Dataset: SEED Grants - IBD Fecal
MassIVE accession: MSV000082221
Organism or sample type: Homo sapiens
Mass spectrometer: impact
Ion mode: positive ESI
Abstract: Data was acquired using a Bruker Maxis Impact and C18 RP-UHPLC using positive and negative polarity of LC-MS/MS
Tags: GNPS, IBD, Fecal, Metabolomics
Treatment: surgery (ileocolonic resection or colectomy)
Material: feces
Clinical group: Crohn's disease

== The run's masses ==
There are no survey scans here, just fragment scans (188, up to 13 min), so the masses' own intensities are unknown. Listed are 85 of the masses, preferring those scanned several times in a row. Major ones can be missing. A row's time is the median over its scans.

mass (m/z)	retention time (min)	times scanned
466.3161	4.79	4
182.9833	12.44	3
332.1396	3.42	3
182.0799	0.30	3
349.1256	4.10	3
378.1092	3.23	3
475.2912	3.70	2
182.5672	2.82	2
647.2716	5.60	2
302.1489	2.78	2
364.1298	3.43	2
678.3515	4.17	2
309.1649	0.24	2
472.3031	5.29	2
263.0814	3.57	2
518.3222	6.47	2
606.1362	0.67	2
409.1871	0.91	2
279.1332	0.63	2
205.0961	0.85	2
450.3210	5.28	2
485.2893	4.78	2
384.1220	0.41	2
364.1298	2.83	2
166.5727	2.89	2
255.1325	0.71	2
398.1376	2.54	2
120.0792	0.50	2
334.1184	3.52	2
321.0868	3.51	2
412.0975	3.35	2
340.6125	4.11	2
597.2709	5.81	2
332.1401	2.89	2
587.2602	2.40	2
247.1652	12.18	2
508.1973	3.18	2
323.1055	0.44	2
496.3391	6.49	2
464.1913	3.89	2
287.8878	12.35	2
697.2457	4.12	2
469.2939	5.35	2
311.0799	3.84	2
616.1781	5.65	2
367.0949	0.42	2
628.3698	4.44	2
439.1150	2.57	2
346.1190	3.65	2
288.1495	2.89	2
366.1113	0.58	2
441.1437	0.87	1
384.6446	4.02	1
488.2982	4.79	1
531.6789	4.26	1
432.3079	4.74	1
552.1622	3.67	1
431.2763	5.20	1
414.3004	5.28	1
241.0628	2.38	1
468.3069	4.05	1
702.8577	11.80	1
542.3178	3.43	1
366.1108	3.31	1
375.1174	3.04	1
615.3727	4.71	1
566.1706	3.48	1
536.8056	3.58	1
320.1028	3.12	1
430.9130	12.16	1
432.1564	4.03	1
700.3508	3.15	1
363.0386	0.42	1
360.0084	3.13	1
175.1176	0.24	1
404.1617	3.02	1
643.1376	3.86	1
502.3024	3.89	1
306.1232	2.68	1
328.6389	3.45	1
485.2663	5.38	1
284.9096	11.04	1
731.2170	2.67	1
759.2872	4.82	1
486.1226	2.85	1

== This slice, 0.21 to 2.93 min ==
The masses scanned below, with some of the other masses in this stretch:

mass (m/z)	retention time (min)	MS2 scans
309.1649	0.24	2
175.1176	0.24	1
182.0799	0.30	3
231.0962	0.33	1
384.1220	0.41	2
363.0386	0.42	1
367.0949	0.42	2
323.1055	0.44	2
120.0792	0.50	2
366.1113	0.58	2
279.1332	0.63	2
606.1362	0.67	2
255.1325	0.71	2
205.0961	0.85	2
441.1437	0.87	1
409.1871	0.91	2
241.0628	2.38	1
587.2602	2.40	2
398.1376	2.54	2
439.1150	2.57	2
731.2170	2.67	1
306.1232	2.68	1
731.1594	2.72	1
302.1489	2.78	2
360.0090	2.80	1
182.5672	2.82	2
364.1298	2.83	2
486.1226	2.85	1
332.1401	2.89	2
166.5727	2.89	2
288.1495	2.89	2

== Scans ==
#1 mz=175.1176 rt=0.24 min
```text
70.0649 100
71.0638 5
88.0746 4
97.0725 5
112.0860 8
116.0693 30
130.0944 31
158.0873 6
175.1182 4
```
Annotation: Likely Arginine, NC(N)=NCCCC(N)C(=O)O (C6H14N4O2, [M+H]+). Class: Carboxylic acids and derivatives.
Annotated peaks: m/z 70.0649 C4H8N+; m/z 112.0860 C5H10N3+ (loss of CH5NO2); m/z 116.0693 C5H10NO2+ (*CCCC(N)C(=O)O); m/z 175.1182 precursor
Chance of each structure for C6H14N4O2 [M+H]+: Arginine, NC(N)=NCCCC(N)C(=O)O (0.84); none of these (0.16)

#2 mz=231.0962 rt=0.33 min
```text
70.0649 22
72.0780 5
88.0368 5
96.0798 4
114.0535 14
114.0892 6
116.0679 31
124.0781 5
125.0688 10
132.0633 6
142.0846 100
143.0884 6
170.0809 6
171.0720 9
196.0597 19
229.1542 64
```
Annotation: Tentatively Aspartyl-proline, NC(CC(=O)O)C(=O)N1CCCC1C(=O)O or a related isomer (C9H14N2O5, [M+H]+). Class: Carboxylic acids and derivatives.
Annotated peaks: m/z 70.0649 C4H8N+; m/z 96.0798 C6H10N+; m/z 114.0535 C5H8NO2+; m/z 114.0892 C6H12NO+; m/z 125.0688 C6H9N2O+; m/z 132.0633 C5H10NO3+ (loss of C4H5NO2); m/z 142.0846 C7H12NO2+ (loss of C2H3NO3); m/z 170.0809 C8H12NO3+ (loss of CH3NO2); m/z 196.0597 C9H10NO4+ (loss of H2O + NH3)

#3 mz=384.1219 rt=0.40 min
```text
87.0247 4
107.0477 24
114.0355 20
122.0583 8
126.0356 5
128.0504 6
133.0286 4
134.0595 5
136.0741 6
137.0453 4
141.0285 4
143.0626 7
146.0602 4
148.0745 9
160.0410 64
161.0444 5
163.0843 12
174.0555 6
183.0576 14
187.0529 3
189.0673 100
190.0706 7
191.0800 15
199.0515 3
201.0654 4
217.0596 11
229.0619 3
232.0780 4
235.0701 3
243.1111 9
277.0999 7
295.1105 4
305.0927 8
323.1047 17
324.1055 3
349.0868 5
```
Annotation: Tentatively amoxicilloic acid, CC1(C)SC(C(NC(=O)C(N)c2ccc(O)cc2)C(=O)O)NC1C(=O)O or a related isomer (C16H21N3O6S, [M+H]+).
Annotated peaks: m/z 87.0247 C4H7S+; m/z 107.0477 C7H7O+; m/z 114.0355 C5H8NS+; m/z 122.0583 C7H8NO+; m/z 126.0356 C6H8NS+; m/z 134.0595 C8H8NO+; m/z 136.0741 C8H10NO+; m/z 143.0626 C6H11N2S+; m/z 148.0745 C9H10NO+; m/z 160.0410 C6H10NO2S+; m/z 163.0843 C9H11N2O+; m/z 174.0555 C7H12NO2S+; m/z 183.0576 C8H11N2OS+; m/z 191.0800 C10H11N2O2+; m/z 217.0596 C11H9N2O3+; m/z 243.1111 C14H15N2O2+; m/z 277.0999 C14H17N2O2S+; m/z 295.1105 C14H19N2O3S+ (loss of C2H3NO3); m/z 305.0927 C15H17N2O3S+ (loss of CH5NO3); m/z 323.1047 C15H19N2O4S+ (loss of CH3NO2)

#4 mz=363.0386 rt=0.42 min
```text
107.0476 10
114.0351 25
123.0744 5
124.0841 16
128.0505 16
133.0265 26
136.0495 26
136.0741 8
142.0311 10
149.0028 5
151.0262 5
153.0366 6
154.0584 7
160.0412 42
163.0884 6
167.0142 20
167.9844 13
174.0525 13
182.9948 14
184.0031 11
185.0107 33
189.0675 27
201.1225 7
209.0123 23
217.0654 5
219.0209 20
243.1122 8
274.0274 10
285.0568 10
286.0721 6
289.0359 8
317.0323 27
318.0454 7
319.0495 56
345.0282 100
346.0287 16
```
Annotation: Precursor loses CH2O2 to 317.0323. Ranked ion formulas (unconfirmed): C13H16ClN2O6S+, score 0.13.

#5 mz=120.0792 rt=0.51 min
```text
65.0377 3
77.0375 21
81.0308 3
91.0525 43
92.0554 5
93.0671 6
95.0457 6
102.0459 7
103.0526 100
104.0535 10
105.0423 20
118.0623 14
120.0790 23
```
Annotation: Precursor loses NH3 to 103.0526. Fragments with one fitting formula: 77.0375 C6H5+.

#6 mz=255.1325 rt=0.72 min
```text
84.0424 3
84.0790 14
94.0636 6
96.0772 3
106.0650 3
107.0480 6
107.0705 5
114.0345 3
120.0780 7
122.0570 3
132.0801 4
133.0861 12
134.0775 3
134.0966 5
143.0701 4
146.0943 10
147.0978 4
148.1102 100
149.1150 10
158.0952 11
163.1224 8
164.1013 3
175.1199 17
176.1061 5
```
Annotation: Likely formula C12H18N2O4 ([M+H]+, ion C12H19N2O4+).
Annotated peaks: m/z 84.0790 C5H10N+; m/z 94.0636 C6H8N+; m/z 107.0480 C7H7O+; m/z 107.0705 C4H11O3+; m/z 132.0801 C9H10N+; m/z 146.0943 C10H12N+; m/z 148.1102 C10H14N+; m/z 158.0952 C11H12N+; m/z 163.1224 C10H15N2+ (loss of C2H4O4); m/z 176.1061 C11H14NO+ (loss of CH5NO3)

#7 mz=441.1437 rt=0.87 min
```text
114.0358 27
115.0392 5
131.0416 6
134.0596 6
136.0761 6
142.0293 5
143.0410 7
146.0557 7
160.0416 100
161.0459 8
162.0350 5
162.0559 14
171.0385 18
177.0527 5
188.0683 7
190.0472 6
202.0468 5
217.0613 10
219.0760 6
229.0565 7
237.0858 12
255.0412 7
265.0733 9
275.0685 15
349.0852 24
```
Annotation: Best ion formula, uncertain: C18H25N4O7S+.
Annotated peaks: m/z 114.0358 C5H8NS+; m/z 134.0596 C8H8NO+; m/z 146.0557 C4H8N3O3+; m/z 160.0416 C6H10NO2S+; m/z 162.0350 C9H8NS+; m/z 171.0385 C6H7N2O4+; m/z 177.0527 C10H9O3+; m/z 188.0683 C11H10NO2+; m/z 190.0472 C10H8NO3+; m/z 219.0760 C11H11N2O3+; m/z 237.0858 C11H13N2O4+; m/z 255.0412 C10H11N2O4S+; m/z 275.0685 C10H15N2O5S+; m/z 349.0852 C15H15N3O7+•
Chance of each structure: CC1(C)SC(C(NC(=O)C(N)c2ccc(O)cc2)C(=O)NCC(=O)O)NC1C(=O)O as [M+H]+ (in silico) (0.06); CC1(C)SC2C(NC(=O)C(NCC(=O)O)c3ccc(O)cc3)C(=O)N2C1C(=O)O as [M+NH4]+ (in silico) (0.05); CC1(C)SC2C(NC(=O)C(NC(=O)CO)c3ccc(O)cc3)C(=O)N2C1C(=O)O as [M+NH4]+ (in silico) (0.03); none of these (0.86)

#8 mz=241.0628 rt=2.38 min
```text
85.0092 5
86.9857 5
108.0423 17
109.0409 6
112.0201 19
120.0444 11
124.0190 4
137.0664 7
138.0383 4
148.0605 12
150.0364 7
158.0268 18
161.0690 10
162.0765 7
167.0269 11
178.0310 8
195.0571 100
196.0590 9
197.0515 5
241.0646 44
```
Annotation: Precursor loses CH2O2 to 195.0571, C5H7NO3 to 112.0201. Ranked ion formulas (unconfirmed): C10H13N2O3S+, score 0.77. If right, neutral C10H12N2O3S, [M+H]+. Assuming C10H13N2O3S+: fragment formulas: 195.0571 C9H11N2OS+, 178.0310 C9H8NOS+, 167.0269 C7H7N2OS+, 161.0690 C9H9N2O+, 158.0268 C6H8NO2S+, 150.0364 C8H8NS+, 120.0444 C7H6NO+, 112.0201 C5H6NS+, 109.0409 C2H9N2OS+, 108.0423 C6H6NO+, 85.0092 C4H5S+.

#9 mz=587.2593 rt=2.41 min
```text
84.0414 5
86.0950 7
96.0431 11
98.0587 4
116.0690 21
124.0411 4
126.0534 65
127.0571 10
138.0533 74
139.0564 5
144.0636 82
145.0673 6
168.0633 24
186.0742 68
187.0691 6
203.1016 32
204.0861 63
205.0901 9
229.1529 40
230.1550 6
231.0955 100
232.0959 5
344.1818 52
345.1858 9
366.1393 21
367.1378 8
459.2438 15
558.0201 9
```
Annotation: Fragments with one fitting formula: 116.0690 C5H10NO2+, 86.0950 C5H12N+.

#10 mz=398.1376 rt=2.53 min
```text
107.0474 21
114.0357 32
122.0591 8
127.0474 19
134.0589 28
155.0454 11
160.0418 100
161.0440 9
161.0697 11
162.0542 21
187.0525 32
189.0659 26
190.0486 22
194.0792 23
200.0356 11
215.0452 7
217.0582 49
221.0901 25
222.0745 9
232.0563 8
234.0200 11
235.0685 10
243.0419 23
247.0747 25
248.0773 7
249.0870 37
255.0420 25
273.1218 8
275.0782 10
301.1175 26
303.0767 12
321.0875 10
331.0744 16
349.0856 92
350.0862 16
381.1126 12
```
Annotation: Best ion formula, uncertain: C17H24N3O6S+.
Annotated peaks: m/z 107.0474 C7H7O+; m/z 114.0357 C5H8NS+; m/z 122.0591 C7H8NO+; m/z 134.0589 C8H8NO+; m/z 155.0454 C9H5N3+•; m/z 160.0418 C6H10NO2S+; m/z 161.0697 C9H9N2O+; m/z 162.0542 C9H8NO2+; m/z 190.0486 C10H8NO3+; m/z 194.0792 C10H12NO3+; m/z 200.0356 C8H10NO3S+; m/z 215.0452 C8H11N2O3S+; m/z 217.0582 C11H9N2O3+; m/z 221.0901 C11H13N2O3+; m/z 222.0745 C11H12NO4+; m/z 232.0563 C4H14N3O6S+; m/z 234.0200 C11H8NO3S+; m/z 235.0685 C11H11N2O4+; m/z 243.0419 C9H11N2O4S+; m/z 249.0870 C9H17N2O4S+; m/z 255.0420 C10H11N2O4S+; m/z 273.1218 C15H17N2O3+; m/z 303.0767 C15H15N2O3S+; m/z 321.0875 C15H17N2O4S+ (loss of C2H7NO2); m/z 331.0744 C16H15N2O4S+

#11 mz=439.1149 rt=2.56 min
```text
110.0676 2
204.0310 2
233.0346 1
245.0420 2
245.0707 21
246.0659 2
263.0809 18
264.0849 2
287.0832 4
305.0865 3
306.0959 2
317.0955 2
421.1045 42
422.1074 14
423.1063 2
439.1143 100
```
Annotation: Precursor loses C6H8O6 to 263.0809. Ranked ion formulas (unconfirmed): C19H23N2O8S+, score 0.16.

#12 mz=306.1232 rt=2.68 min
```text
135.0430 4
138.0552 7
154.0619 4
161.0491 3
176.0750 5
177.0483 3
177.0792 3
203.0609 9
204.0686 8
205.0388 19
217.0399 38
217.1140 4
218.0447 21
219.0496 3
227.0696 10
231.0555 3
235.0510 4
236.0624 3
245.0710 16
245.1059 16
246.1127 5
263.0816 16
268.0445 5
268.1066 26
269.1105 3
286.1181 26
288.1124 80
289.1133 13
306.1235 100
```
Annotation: Likely NCCNc1cc2c(cc1F)c(=O)c(C(=O)O)cn2C1CC1 (C15H16FN3O3, [M+H]+). Class: Quinolines and derivatives.
Annotated peaks: m/z 138.0552 C4H9FNO3+; m/z 154.0619 C3H9FN3O3+; m/z 161.0491 C9H6FN2+; m/z 203.0609 C11H8FN2O+; m/z 205.0388 C10H6FN2O2+; m/z 217.0399 C11H6FN2O2+ (loss of C4H11NO); m/z 227.0696 C14H11O3+ (loss of CH6FN3); m/z 231.0555 C12H8FN2O2+ (loss of C3H9NO); m/z 235.0510 C11H8FN2O3+ (loss of C4H9N); m/z 245.0710 C13H10FN2O2+ (loss of C2H7NO); m/z 245.1059 C14H14FN2O+ (loss of CH3NO2); m/z 263.0816 C13H12FN2O3+ (loss of C2H5N); m/z 286.1181 C15H16N3O3+ (loss of HF); m/z 288.1124 C15H15FN3O2+ (loss of H2O); m/z 306.1235 precursor
Chance of each structure for C15H16FN3O3 [M+H]+: NCCNc1cc2c(cc1F)c(=O)c(C(=O)O)cn2C1CC1 (0.73); none of these (0.27)

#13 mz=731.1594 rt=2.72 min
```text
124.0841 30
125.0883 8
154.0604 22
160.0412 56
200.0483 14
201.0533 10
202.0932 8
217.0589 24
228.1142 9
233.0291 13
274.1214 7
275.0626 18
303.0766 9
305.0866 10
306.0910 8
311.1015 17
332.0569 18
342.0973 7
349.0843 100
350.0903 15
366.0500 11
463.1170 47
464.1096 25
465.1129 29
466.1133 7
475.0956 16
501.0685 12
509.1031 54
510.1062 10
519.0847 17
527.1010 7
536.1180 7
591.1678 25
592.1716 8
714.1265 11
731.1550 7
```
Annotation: Precursor loses NH3 to 714.1265. Ranked ion formulas (unconfirmed): C29H35N2O18S+, score 0.22.

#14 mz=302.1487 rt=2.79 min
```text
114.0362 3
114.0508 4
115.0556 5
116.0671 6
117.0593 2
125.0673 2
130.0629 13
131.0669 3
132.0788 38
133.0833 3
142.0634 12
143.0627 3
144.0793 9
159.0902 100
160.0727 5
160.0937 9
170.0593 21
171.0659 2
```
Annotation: Likely trp-pro, NC(Cc1c[nH]c2ccccc12)C(=O)N1CCCC1C(=O)O or a close isomer (C16H19N3O3, [M+H]+). Class: Carboxylic acids and derivatives.
Annotated peaks: m/z 130.0629 C9H8N+; m/z 132.0788 C9H10N+; m/z 142.0634 C10H8N+; m/z 144.0793 C10H10N+; m/z 159.0902 C10H11N2+; m/z 170.0593 C11H8NO+

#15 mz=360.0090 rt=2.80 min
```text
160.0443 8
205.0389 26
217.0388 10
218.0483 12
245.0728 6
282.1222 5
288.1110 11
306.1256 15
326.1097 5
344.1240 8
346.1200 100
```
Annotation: Best ion formula, uncertain: C13H11N3NaO4S2+. Some main peaks are unassigned, so the spectrum may be mixed.

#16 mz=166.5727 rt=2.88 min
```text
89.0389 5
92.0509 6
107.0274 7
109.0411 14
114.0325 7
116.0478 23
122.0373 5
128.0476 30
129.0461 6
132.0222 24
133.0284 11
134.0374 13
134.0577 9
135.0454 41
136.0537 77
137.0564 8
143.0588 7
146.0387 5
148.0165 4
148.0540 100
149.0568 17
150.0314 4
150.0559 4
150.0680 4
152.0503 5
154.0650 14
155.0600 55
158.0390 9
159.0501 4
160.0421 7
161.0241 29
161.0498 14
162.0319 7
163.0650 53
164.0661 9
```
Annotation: No confident match or formula.

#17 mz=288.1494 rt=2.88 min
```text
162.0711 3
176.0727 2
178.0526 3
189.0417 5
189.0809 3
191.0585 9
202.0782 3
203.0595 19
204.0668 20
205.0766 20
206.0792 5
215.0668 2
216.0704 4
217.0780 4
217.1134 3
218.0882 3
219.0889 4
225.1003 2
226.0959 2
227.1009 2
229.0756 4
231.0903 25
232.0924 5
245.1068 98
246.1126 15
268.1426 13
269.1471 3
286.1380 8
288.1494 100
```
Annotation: Likely 1-cyclopropyl-6-fluoro-7-piperazin-1-ylquinolin-4-one, O=c1ccn(C2CC2)c2cc(N3CCNCC3)c(F)cc12 (C16H18FN3O, [M+H]+). Class: Quinolines and derivatives.
Annotated peaks: m/z 191.0585 C10H8FN2O+ (loss of C6H11N); m/z 203.0595 C11H8FN2O+ (loss of C5H11N); m/z 204.0668 C11H9FN2O+•; m/z 205.0766 C11H10FN2O+ (loss of C5H9N); m/z 231.0903 C13H12FN2O+ (loss of C3H7N); m/z 245.1068 C14H14FN2O+ (loss of C2H5N); m/z 268.1426 C16H18N3O+ (loss of HF); m/z 288.1494 precursor
Chance of each structure for C16H18FN3O [M+H]+: 1-cyclopropyl-6-fluoro-7-piperazin-1-ylquinolin-4-one, O=c1ccn(C2CC2)c2cc(N3CCNCC3)c(F)cc12 (0.76); none of these (0.24)

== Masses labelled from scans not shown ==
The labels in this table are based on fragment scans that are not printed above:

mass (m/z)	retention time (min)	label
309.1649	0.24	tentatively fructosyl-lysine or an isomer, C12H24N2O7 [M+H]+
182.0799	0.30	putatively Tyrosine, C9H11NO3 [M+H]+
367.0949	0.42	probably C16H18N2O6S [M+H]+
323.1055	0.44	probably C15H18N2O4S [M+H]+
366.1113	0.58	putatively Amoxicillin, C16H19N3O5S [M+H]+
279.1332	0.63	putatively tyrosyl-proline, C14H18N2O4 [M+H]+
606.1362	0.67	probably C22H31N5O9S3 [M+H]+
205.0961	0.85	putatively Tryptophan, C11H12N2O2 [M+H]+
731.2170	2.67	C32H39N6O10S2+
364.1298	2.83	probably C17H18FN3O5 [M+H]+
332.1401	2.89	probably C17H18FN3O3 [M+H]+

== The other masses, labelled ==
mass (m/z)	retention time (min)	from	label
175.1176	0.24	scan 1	likely Arginine, C6H14N4O2 [M+H]+
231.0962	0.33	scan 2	tentatively Aspartyl-proline or an isomer, C9H14N2O5 [M+H]+
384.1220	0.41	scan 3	tentatively amoxicilloic acid or an isomer, C16H21N3O6S [M+H]+
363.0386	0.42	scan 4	unknown
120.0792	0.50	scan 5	unknown
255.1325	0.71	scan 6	probably C12H18N2O4 [M+H]+
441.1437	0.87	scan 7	tentatively C18H25N4O7S+
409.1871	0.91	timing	probably [2M+H]+ of the molecule that gives 205.0961 (putatively Tryptophan)
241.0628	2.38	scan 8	unknown
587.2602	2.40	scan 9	unknown
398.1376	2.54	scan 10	tentatively C17H24N3O6S+
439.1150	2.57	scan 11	unknown
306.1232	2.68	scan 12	likely NCCNc1cc2c(cc1F)c(=O)c(C(=O)O)cn2C1CC1, C15H16FN3O3 [M+H]+
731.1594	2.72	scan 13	unknown
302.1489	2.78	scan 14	likely trp-pro or an isomer, C16H19N3O3 [M+H]+
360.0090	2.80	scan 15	tentatively C13H11N3NaO4S2+ (the spectrum may be mixed)
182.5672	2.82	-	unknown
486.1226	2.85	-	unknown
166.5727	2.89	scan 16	unknown
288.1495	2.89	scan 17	likely 1-cyclopropyl-6-fluoro-7-piperazin-1-ylquinolin-4-one, C16H18FN3O [M+H]+

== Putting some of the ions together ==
- At 0.85 min, 2 masses probably come from one molecule, putatively Tryptophan (C11H12N2O2): 205.0961 [M+H]+ and 409.1871 [2M+H]+.